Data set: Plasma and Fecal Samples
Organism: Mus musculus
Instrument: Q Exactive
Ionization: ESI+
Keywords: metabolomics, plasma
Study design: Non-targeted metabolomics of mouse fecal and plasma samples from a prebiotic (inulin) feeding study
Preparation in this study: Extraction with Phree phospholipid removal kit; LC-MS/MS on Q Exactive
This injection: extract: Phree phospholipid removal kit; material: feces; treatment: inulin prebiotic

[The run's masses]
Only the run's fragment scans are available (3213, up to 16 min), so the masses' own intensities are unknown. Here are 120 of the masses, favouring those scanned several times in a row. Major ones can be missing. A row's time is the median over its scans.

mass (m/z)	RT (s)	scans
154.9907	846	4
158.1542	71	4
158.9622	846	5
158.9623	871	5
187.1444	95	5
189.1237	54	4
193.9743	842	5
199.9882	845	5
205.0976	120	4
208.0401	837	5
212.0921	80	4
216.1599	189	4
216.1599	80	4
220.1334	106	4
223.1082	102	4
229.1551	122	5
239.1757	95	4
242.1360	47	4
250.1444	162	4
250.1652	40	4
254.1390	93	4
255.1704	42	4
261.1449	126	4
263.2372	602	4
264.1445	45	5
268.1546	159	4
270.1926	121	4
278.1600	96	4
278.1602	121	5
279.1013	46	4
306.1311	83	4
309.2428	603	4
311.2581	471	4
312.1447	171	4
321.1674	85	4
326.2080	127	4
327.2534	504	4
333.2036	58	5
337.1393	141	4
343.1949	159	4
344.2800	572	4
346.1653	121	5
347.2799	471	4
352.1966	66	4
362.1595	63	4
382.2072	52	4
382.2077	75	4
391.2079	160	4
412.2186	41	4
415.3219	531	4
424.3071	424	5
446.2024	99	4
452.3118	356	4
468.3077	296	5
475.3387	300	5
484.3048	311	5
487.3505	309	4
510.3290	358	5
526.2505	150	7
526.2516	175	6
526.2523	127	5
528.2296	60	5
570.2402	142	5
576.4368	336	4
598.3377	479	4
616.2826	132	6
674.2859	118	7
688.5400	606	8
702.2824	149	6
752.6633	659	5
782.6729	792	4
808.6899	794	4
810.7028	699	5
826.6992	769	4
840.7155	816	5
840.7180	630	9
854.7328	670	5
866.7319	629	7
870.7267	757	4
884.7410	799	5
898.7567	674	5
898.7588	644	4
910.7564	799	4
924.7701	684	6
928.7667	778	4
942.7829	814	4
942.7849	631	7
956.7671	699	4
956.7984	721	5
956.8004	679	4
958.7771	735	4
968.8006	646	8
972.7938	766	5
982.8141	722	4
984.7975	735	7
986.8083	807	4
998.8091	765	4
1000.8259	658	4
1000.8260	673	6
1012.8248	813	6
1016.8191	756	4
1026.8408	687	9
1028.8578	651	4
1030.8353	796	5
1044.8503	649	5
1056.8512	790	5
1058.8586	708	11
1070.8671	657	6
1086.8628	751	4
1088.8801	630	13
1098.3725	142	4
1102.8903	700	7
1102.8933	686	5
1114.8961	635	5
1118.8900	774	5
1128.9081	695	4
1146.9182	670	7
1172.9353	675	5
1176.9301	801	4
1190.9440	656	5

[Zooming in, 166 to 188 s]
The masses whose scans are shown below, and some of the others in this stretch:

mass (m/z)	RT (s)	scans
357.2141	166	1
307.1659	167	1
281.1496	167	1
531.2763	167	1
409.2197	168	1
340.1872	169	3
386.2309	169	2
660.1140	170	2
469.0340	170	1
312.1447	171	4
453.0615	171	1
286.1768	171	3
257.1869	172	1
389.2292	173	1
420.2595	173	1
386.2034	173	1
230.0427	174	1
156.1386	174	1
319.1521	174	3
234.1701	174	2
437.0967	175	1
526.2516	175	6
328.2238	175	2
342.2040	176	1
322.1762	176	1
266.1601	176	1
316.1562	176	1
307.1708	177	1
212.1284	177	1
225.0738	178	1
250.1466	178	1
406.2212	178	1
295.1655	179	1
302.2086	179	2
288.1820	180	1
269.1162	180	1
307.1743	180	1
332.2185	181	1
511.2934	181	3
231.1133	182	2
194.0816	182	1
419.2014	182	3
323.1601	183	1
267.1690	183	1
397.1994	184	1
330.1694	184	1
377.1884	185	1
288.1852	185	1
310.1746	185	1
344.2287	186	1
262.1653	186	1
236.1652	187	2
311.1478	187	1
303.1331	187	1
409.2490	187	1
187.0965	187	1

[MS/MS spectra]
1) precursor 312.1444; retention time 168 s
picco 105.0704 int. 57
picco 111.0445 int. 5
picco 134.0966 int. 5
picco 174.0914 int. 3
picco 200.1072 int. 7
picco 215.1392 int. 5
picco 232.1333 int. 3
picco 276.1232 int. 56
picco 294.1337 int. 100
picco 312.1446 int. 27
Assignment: Likely formula C15H21NO6 ([M+H]+, ion C15H22NO6+).
Annotated peaks: 105.0704 C8H9+; 111.0445 C6H7O2+; 134.0966 C9H12N+; 200.1072 C13H14NO+; 276.1232 C15H18NO4+ loss of 2 H2O; 294.1337 C15H20NO5+ loss of H2O; 312.1446 C15H22NO6+ precursor

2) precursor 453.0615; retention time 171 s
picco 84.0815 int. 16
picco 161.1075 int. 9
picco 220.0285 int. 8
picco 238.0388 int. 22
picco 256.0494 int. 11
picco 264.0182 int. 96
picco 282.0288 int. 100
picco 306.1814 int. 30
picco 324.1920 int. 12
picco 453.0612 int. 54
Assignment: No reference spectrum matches. Formula: undetermined. By mass alone: 161.1075 C10H13N2+, 84.0815 C5H10N+. Possible markers: 84.0815 (lysine or pipecolate immonium).

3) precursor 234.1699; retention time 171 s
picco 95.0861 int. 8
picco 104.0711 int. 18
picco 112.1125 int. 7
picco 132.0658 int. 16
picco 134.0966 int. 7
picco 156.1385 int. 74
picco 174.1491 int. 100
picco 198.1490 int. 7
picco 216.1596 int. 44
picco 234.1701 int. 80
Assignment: Likely formula C11H23NO4 ([M+H]+, ion C11H24NO4+).
Chance of each structure for C11H23NO4 [M+H]+: CCCCCC(O)C(CC(=O)O)NCCO (in silico), p=0.10; not listed, p=0.90
Annotated peaks: 95.0861 C7H11+; 104.0711 C4H10NO2+; 112.1125 C7H14N+; 132.0658 C5H10NO3+; 134.0966 C9H12N+; 156.1385 C9H18NO+ loss of C2H6O3; 174.1491 C9H20NO2+ loss of C2H4O2; 198.1490 C11H20NO2+ loss of 2 H2O; 216.1596 C11H22NO3+ loss of H2O; 234.1701 C11H24NO4+ precursor

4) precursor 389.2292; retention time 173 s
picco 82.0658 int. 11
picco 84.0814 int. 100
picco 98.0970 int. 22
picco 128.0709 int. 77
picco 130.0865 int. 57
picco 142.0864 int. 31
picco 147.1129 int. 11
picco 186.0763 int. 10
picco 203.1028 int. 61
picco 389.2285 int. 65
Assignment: Likely formula C18H32N2O7 ([M+H]+, ion C18H33N2O7+). Likely class: Carboxylic acids and derivatives.
Annotated peaks: 82.0658 C5H8N+; 84.0814 C5H10N+; 98.0970 C6H12N+; 128.0709 C6H10NO2+; 130.0865 C6H12NO2+; 142.0864 C7H12NO2+; 147.1129 C6H15N2O2+; 186.0763 C8H12NO4+; 203.1028 C8H15N2O4+; 389.2285 C18H33N2O7+ precursor

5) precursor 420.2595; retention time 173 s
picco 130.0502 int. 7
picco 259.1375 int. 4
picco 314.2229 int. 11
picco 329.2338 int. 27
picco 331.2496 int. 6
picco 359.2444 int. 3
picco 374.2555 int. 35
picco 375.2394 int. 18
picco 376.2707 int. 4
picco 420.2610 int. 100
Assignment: Formula only (level 4): ion C20H38NO8+; adduct uncertain.
Annotated peaks: 130.0502 C5H8NO3+; 329.2338 C18H33O5+ loss of C2H5NO3; 331.2496 C18H35O5+ loss of C2H3NO3; 359.2444 C19H35O6+ loss of CH3NO2; 374.2555 C19H36NO6+ loss of CH2O2; 375.2394 C19H35O7+ loss of CH3NO; 376.2707 C19H38NO6+ loss of CO2; 420.2610 C20H38NO8+ precursor

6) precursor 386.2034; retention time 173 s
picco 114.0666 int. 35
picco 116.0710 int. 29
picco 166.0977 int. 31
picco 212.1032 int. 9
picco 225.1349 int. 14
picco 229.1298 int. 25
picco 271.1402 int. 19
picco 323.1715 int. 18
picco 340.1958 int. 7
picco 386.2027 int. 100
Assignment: Likely formula C16H27N5O6 ([M+H]+, ion C16H28N5O6+). Likely class: Carboxylic acids and derivatives.
Annotated peaks: 114.0666 C4H8N3O+; 116.0710 C5H10NO2+; 166.0977 C8H12N3O+; 212.1032 C9H14N3O3+; 229.1298 C9H17N4O3+; 271.1402 C11H19N4O4+; 323.1715 C15H23N4O4+ loss of CH5NO2; 386.2027 C16H28N5O6+ precursor

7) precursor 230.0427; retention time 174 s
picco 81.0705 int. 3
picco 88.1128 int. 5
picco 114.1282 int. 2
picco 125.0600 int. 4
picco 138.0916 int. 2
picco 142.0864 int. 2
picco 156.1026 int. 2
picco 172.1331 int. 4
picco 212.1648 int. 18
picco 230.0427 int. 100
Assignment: The ion is C10H9NNaO4+. Another ion of the same compound would help confirm this.

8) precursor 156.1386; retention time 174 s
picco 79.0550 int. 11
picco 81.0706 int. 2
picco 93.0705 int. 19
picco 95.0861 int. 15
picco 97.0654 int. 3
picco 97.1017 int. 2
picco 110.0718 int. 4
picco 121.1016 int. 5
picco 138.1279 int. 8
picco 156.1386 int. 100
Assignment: The ion is C9H18NO+. Possibly formed in the source.
Annotated peaks: 79.0550 C6H7+; 81.0706 C6H9+ loss of C3H9NO; 93.0705 C7H9+; 95.0861 C7H11+ loss of C2H7NO; 97.0654 C6H9O+ loss of C3H9N; 97.1017 C7H13+ loss of C2H5NO; 121.1016 C9H13+ loss of H2O + NH3; 138.1279 C9H16N+ loss of H2O; 156.1386 C9H18NO+ precursor

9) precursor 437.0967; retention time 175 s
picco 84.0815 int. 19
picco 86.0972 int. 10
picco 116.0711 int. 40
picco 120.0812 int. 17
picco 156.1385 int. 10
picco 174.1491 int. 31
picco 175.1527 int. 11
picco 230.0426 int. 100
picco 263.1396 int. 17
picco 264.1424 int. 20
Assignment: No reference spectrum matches. Formula: undetermined. By mass alone: 120.0812 C8H10N+, 116.0711 C5H10NO2+, 86.0972 C5H12N+, 84.0815 C5H10N+. Possible markers: 120.0812 (phenylalanine immonium), 84.0815 (lysine or pipecolate immonium).

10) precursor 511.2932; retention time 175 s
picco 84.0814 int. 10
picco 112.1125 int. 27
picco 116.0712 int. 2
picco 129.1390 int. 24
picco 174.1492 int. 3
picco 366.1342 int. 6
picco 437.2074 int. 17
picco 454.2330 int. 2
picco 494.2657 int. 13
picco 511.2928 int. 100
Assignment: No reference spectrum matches. Candidate ion formulas, none certain: C28H39N4O5+, score 0.30. Precursor loses NH3 to 494.2657. By mass alone: 129.1390 C7H17N2+, 116.0712 C5H10NO2+, 112.1125 C7H14N+, 84.0814 C5H10N+. Possible markers: 84.0814 (lysine or pipecolate immonium).

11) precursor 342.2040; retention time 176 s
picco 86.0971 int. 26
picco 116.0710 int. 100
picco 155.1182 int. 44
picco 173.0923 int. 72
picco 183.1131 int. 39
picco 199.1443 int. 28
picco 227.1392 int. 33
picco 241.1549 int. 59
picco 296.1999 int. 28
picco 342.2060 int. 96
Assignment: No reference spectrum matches. Candidate ion formulas, none certain: C16H28N3O5+, score 0.23. Precursor loses CH2O2 to 296.1999. By mass alone: 173.0923 C7H13N2O3+, 116.0710 C5H10NO2+, 86.0971 C5H12N+. Possible markers: 86.0971 (leucine or isoleucine immonium).

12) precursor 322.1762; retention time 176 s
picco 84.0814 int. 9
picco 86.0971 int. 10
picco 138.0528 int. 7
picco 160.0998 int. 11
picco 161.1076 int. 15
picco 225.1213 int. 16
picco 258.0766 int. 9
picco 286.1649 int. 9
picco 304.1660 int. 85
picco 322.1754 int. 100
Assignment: The ion is C16H24N3O4+.
Annotated peaks: 84.0814 C5H10N+; 86.0971 C5H12N+; 160.0998 C10H12N2+•; 161.1076 C10H13N2+; 304.1660 C16H22N3O3+ loss of H2O; 322.1754 C16H24N3O4+ precursor

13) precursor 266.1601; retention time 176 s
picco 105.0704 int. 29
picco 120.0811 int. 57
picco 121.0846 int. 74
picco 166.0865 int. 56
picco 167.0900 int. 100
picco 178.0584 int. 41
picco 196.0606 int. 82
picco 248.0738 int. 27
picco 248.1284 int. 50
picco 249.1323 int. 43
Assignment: Ion formula probably C11H24NO6+. The call may need more than this one scan.

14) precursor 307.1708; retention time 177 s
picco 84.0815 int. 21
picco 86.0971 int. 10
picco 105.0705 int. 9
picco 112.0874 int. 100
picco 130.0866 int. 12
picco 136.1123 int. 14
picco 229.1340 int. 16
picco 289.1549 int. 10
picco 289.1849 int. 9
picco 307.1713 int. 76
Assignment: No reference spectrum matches. Formula: undetermined. By mass alone: 130.0866 C6H12NO2+, 105.0705 C8H9+, 86.0971 C5H12N+, 84.0815 C5H10N+. Possible markers: 84.0815 (lysine or pipecolate immonium).

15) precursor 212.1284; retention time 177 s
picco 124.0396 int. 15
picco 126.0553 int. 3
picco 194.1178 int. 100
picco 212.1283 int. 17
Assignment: Likely formula C11H17NO3 ([M+H]+, ion C11H18NO3+).
Chance of each structure for C11H17NO3 [M+H]+: isoproterenol, CC(C)NCC(O)c1ccc(O)c(O)c1, p=0.16; not listed, p=0.84
Annotated peaks: 124.0396 C6H6NO2+ loss of C5H12O; 194.1178 C11H16NO2+ loss of H2O; 212.1283 C11H18NO3+ precursor

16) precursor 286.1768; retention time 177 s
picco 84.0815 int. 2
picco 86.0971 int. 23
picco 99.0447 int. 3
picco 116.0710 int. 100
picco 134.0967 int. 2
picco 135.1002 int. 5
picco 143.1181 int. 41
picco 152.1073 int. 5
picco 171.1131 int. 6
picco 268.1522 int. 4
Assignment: Likely formula C13H23N3O4 ([M+H]+, ion C13H24N3O4+). Likely class: Carboxylic acids and derivatives.
Chance of each structure for C13H23N3O4 [M+H]+: Gly-Leu-Pro, CC(C)CC(NC(=O)CN)C(=O)N1CCCC1C(=O)O, p=0.14; Ala-Val-Pro, CC(N)C(=O)NC(C(=O)N1CCCC1C(=O)O)C(C)C, p=0.09; Gly-Ile-Pro, CCC(C)C(NC(=O)CN)C(=O)N1CCCC1C(=O)O, p=0.06; CC(C)CC(N)C(=O)NCC(=O)N1CCCC1C(=O)O, p=0.06; Val-Ala-Pro, CC(NC(=O)C(N)C(C)C)C(=O)N1CCCC1C(=O)O, p=0.03; not listed, p=0.62
Annotated peaks: 86.0971 C5H12N+; 116.0710 C5H10NO2+; 143.1181 C7H15N2O+; 152.1073 C9H14NO+; 171.1131 C8H15N2O2+

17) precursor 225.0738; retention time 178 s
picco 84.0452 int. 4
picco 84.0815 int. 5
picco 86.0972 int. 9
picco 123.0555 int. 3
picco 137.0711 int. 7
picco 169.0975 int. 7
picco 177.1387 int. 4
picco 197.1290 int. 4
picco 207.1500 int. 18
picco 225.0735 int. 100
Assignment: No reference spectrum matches. Formula: undetermined. By mass alone: 123.0555 C6H7N2O+, 84.0452 C4H6NO+. Possible markers: 84.0452 (glutamate or glutamine fragment).

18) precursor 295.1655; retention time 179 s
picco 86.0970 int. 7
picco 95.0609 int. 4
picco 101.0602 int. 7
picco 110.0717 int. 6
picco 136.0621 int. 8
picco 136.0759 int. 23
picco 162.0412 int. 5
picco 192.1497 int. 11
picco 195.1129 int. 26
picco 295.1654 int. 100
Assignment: Likely formula C15H22N2O4 ([M+H]+, ion C15H23N2O4+). Likely class: Carboxylic acids and derivatives.
Chance of each structure for C15H22N2O4 [M+H]+: H-Tyr-Ile-OH, CCC(C)C(NC(=O)C(N)Cc1ccc(O)cc1)C(=O)O, p=0.15; H-Tyr-Leu-OH, CC(C)CC(NC(=O)C(N)Cc1ccc(O)cc1)C(=O)O, p=0.09; not listed, p=0.76
Annotated peaks: 86.0970 C5H12N+; 95.0609 C5H7N2+; 101.0602 C5H9O2+; 136.0759 C8H10NO+; 195.1129 C10H15N2O2+; 295.1654 C15H23N2O4+ precursor

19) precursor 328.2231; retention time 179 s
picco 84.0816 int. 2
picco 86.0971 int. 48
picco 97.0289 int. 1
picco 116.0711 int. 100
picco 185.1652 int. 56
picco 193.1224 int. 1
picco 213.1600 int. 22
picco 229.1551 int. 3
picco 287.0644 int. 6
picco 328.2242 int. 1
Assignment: Likely formula C16H29N3O4 ([M+H]+, ion C16H30N3O4+). Likely class: Carboxylic acids and derivatives.
Chance of each structure for C16H29N3O4 [M+H]+: Ile-Val-Pro, CCC(C)C(N)C(=O)NC(C(=O)N1CCCC1C(=O)O)C(C)C, p=0.10; Val-Ile-Pro, CCC(C)C(NC(=O)C(N)C(C)C)C(=O)N1CCCC1C(=O)O, p=0.08; Leu-Val-Pro, CC(C)CC(N)C(=O)NC(C(=O)N1CCCC1C(=O)O)C(C)C, p=0.06; Val-Leu-Pro, CC(C)CC(NC(=O)C(N)C(C)C)C(=O)N1CCCC1C(=O)O, p=0.04; not listed, p=0.72
Annotated peaks: 86.0971 C5H12N+; 116.0711 C5H10NO2+; 185.1652 C10H21N2O+; 213.1600 C11H21N2O2+; 328.2242 C16H30N3O4+ precursor

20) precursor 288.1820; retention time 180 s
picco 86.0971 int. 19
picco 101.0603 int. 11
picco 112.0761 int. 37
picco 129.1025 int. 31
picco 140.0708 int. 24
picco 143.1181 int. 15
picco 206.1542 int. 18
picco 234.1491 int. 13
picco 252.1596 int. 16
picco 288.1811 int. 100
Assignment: Ion formula probably C14H26NO5+. This scan alone may not settle the call.
Annotated peaks: 86.0971 C5H12N+; 101.0603 C5H9O2+; 112.0761 C6H10NO+; 140.0708 C7H10NO2+; 206.1542 C13H20NO+; 234.1491 C14H20NO2+ loss of 3 H2O; 252.1596 C14H22NO3+ loss of 2 H2O; 288.1811 C14H26NO5+ precursor

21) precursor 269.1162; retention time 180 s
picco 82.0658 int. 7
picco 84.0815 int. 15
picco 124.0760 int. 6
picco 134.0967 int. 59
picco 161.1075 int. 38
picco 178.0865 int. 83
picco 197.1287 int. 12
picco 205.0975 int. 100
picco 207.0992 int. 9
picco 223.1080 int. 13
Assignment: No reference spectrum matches. Candidate ion formulas, none certain: C12H18ClN4O+, score 0.18. By mass alone: 161.1075 C10H13N2+, 134.0967 C9H12N+, 124.0760 C7H10NO+, 84.0815 C5H10N+, 82.0658 C5H8N+.

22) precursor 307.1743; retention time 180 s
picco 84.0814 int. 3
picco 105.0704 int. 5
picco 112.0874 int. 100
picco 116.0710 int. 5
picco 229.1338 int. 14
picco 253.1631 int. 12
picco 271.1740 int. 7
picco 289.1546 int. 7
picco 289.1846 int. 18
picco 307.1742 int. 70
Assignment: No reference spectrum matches. Formula: undetermined. By mass alone: 116.0710 C5H10NO2+, 105.0704 C8H9+.

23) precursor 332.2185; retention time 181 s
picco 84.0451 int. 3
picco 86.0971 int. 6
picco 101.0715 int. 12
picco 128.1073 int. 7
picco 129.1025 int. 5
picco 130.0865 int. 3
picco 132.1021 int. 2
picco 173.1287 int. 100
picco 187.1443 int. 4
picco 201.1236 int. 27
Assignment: Likely formula C15H29N3O5 ([M+H]+, ion C15H30N3O5+).
Chance of each structure for C15H29N3O5 [M+H]+: Thr-Val-Leu, CC(C)CC(NC(=O)C(NC(=O)C(N)C(C)O)C(C)C)C(=O)O, p=0.21; Thr-Val-Ile, CCC(C)C(NC(=O)C(NC(=O)C(N)C(C)O)C(C)C)C(=O)O, p=0.09; not listed, p=0.70
Annotated peaks: 86.0971 C5H12N+; 101.0715 C4H9N2O+; 128.1073 C7H14NO+; 129.1025 C6H13N2O+; 173.1287 C8H17N2O2+; 201.1236 C9H17N2O3+

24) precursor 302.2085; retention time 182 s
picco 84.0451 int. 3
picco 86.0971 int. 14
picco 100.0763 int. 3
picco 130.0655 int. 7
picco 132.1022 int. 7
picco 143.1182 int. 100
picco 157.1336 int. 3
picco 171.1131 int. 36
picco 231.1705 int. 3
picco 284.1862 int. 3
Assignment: Likely formula C14H27N3O4 ([M+H]+, ion C14H28N3O4+).
Chance of each structure for C14H27N3O4 [M+H]+: Ala-Val-Leu, CC(C)CC(NC(=O)C(NC(=O)C(C)N)C(C)C)C(=O)O, p=0.09; Ala-Val-Ile, CCC(C)C(NC(=O)C(NC(=O)C(C)N)C(C)C)C(=O)O, p=0.06; not listed, p=0.85
Annotated peaks: 86.0971 C5H12N+; 130.0655 C9H8N+; 132.1022 C6H14NO2+; 143.1182 C7H15N2O+; 171.1131 C8H15N2O2+

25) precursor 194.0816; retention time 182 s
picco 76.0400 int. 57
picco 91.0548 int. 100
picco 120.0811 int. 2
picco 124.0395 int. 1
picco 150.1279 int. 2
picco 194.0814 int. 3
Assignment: [M+H]+ of C10H11NO3: Phenylacetylglycine, O=C(O)CNC(=O)Cc1ccccc1. Likely class: Carboxylic acids and derivatives.
Chance of each structure for C10H11NO3 [M+H]+: Phenylacetylglycine, O=C(O)CNC(=O)Cc1ccccc1, p=0.92; not listed, p=0.08
Annotated peaks: 76.0400 C2H6NO2+; 91.0548 C7H7+ benzyl/tropylium; 194.0814 C10H12NO3+ precursor

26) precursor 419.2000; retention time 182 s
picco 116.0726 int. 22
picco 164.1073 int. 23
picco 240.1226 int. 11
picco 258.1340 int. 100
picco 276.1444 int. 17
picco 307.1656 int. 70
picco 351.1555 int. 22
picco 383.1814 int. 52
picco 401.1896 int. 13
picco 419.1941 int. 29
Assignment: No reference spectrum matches. Formula: undetermined. Precursor loses H2O to 401.1896.

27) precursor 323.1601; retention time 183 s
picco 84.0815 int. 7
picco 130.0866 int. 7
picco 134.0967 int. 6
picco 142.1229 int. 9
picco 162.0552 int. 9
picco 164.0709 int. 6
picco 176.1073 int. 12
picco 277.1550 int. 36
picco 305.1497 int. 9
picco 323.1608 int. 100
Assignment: Likely formula C16H22N2O5 ([M+H]+, ion C16H23N2O5+).
Annotated peaks: 84.0815 C5H10N+; 130.0866 C6H12NO2+; 134.0967 C9H12N+; 142.1229 C8H16NO+; 162.0552 C9H8NO2+; 164.0709 C9H10NO2+; 176.1073 C11H14NO+; 277.1550 C15H21N2O3+ loss of CH2O2; 305.1497 C16H21N2O4+ loss of H2O; 323.1608 C16H23N2O5+ precursor

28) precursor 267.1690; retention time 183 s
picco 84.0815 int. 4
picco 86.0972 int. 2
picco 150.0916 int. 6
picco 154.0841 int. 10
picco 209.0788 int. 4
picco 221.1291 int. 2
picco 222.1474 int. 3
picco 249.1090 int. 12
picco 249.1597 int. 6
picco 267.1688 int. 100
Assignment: Likely formula C12H24N2O3 ([M+Na]+, ion C12H24N2NaO3+). This scan alone may not settle the call.
Chance of each structure for C12H24N2O3 [M+Na]+: Leucylleucine, CC(C)CC(N)C(=O)NC(CC(C)C)C(=O)O, p=0.08; H-Ile-Leu-OH, CCC(C)C(N)C(=O)NC(CC(C)C)C(=O)O, p=0.05; not listed, p=0.87
Annotated peaks: 84.0815 C5H10N+; 86.0972 C5H12N+; 150.0916 C9H12NO+; 154.0841 C6H13NNaO2+; 222.1474 C11H21NNaO2+ loss of CH3NO; 267.1688 C12H24N2NaO3+ precursor

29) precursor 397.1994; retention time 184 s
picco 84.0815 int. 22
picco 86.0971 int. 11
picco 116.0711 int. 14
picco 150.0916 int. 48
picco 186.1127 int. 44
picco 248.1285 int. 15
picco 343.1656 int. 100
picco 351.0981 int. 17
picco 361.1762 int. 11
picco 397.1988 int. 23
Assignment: Likely formula C19H28N2O7 ([M+H]+, ion C19H29N2O7+). Likely class: Carboxylic acids and derivatives.
Annotated peaks: 84.0815 C5H10N+; 86.0971 C5H12N+; 116.0711 C5H10NO2+; 150.0916 C9H12NO+; 186.1127 C9H16NO3+; 248.1285 C14H18NO3+; 343.1656 C19H23N2O4+ loss of 3 H2O; 361.1762 C19H25N2O5+ loss of 2 H2O; 397.1988 C19H29N2O7+ precursor

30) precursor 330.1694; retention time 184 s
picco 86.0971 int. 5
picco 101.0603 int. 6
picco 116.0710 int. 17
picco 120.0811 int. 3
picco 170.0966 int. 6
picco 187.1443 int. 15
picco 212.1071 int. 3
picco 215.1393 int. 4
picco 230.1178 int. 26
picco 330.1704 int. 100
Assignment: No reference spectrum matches. Formula: undetermined. By mass alone: 170.0966 C12H12N+, 120.0811 C8H10N+, 116.0710 C5H10NO2+, 101.0603 C5H9O2+, 86.0971 C5H12N+. Possible markers: 86.0971 (leucine or isoleucine immonium).

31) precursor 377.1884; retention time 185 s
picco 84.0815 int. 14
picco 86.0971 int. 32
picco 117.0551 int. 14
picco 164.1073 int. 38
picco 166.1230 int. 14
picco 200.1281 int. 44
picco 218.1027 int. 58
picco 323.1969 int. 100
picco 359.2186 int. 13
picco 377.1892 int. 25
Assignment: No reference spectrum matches. Formula: undetermined. By mass alone: 117.0551 C5H9O3+, 86.0971 C5H12N+, 84.0815 C5H10N+. Possible markers: 86.0971 (leucine or isoleucine immonium).

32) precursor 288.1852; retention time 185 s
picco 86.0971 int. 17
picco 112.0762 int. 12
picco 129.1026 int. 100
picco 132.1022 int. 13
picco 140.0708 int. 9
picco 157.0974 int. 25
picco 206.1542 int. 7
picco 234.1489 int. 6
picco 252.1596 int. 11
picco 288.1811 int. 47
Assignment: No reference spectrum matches. Formula: undetermined. By mass alone: 129.1026 C6H13N2O+, 112.0762 C6H10NO+, 86.0971 C5H12N+. Possible markers: 86.0971 (leucine or isoleucine immonium).

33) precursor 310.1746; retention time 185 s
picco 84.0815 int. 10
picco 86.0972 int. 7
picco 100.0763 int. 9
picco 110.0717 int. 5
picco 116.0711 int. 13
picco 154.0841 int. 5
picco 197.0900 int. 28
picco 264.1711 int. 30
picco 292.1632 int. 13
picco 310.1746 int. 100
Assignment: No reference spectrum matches. Formula: undetermined. By mass alone: 116.0711 C5H10NO2+, 100.0763 C5H10NO+, 86.0972 C5H12N+, 84.0815 C5H10N+. Possible markers: 86.0972 (leucine or isoleucine immonium), 84.0815 (lysine or pipecolate immonium).

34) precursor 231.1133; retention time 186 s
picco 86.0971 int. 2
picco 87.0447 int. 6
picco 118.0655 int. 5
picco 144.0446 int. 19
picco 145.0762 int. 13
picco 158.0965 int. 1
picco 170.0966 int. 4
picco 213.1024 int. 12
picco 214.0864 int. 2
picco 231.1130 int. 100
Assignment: Likely formula C13H14N2O2 ([M+H]+, ion C13H15N2O2+). Likely class: Indoles and derivatives.
Annotated peaks: 87.0447 C4H7O2+; 118.0655 C8H8N+; 144.0446 C9H6NO+ loss of C4H9NO; 145.0762 C9H9N2+ loss of C4H6O2; 158.0965 C11H12N+ loss of C2H3NO2; 170.0966 C12H12N+ loss of CH3NO2; 213.1024 C13H13N2O+ loss of H2O; 214.0864 C13H12NO2+ loss of NH3; 231.1130 C13H15N2O2+ precursor

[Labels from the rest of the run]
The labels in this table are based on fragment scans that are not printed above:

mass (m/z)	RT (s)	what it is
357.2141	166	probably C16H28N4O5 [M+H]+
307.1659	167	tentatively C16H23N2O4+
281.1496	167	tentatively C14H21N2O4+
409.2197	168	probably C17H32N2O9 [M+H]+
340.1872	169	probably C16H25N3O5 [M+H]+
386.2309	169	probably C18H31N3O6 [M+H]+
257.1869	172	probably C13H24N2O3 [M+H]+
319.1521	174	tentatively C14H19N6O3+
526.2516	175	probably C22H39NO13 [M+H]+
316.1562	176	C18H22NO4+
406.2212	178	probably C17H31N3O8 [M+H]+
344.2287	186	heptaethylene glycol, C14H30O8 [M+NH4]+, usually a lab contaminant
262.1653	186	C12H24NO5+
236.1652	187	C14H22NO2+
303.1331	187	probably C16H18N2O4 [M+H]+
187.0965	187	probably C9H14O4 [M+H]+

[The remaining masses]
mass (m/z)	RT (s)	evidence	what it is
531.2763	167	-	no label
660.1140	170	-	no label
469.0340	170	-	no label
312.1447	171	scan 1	probably C15H21NO6 [M+H]+
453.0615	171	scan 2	no label
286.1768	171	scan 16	probably C13H23N3O4 [M+H]+
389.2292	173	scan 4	probably C18H32N2O7 [M+H]+
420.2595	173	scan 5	C20H38NO8+
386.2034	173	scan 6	probably C16H27N5O6 [M+H]+
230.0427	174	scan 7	probably C10H9NNaO4+
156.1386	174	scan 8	C9H18NO+
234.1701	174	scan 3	probably C11H23NO4 [M+H]+
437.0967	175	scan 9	no label
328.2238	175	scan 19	probably C16H29N3O4 [M+H]+
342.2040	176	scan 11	no label
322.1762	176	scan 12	C16H24N3O4+
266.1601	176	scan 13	tentatively C11H24NO6+
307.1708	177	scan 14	no label
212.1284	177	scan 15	probably C11H17NO3 [M+H]+
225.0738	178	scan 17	no label
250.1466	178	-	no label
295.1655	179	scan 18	probably C15H22N2O4 [M+H]+
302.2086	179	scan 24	probably C14H27N3O4 [M+H]+
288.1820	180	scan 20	tentatively C14H26NO5+
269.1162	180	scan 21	no label
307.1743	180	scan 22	no label
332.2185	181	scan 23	probably C15H29N3O5 [M+H]+
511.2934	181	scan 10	no label
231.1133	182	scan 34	probably C13H14N2O2 [M+H]+
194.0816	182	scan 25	Phenylacetylglycine, C10H11NO3 [M+H]+
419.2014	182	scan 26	no label
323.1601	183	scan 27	probably C16H22N2O5 [M+H]+
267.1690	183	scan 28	probably C12H24N2O3 [M+Na]+
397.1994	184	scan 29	probably C19H28N2O7 [M+H]+
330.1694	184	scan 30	no label
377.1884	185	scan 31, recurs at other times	no label (perhaps background, or a peak's tail)
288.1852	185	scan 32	no label
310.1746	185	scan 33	no label
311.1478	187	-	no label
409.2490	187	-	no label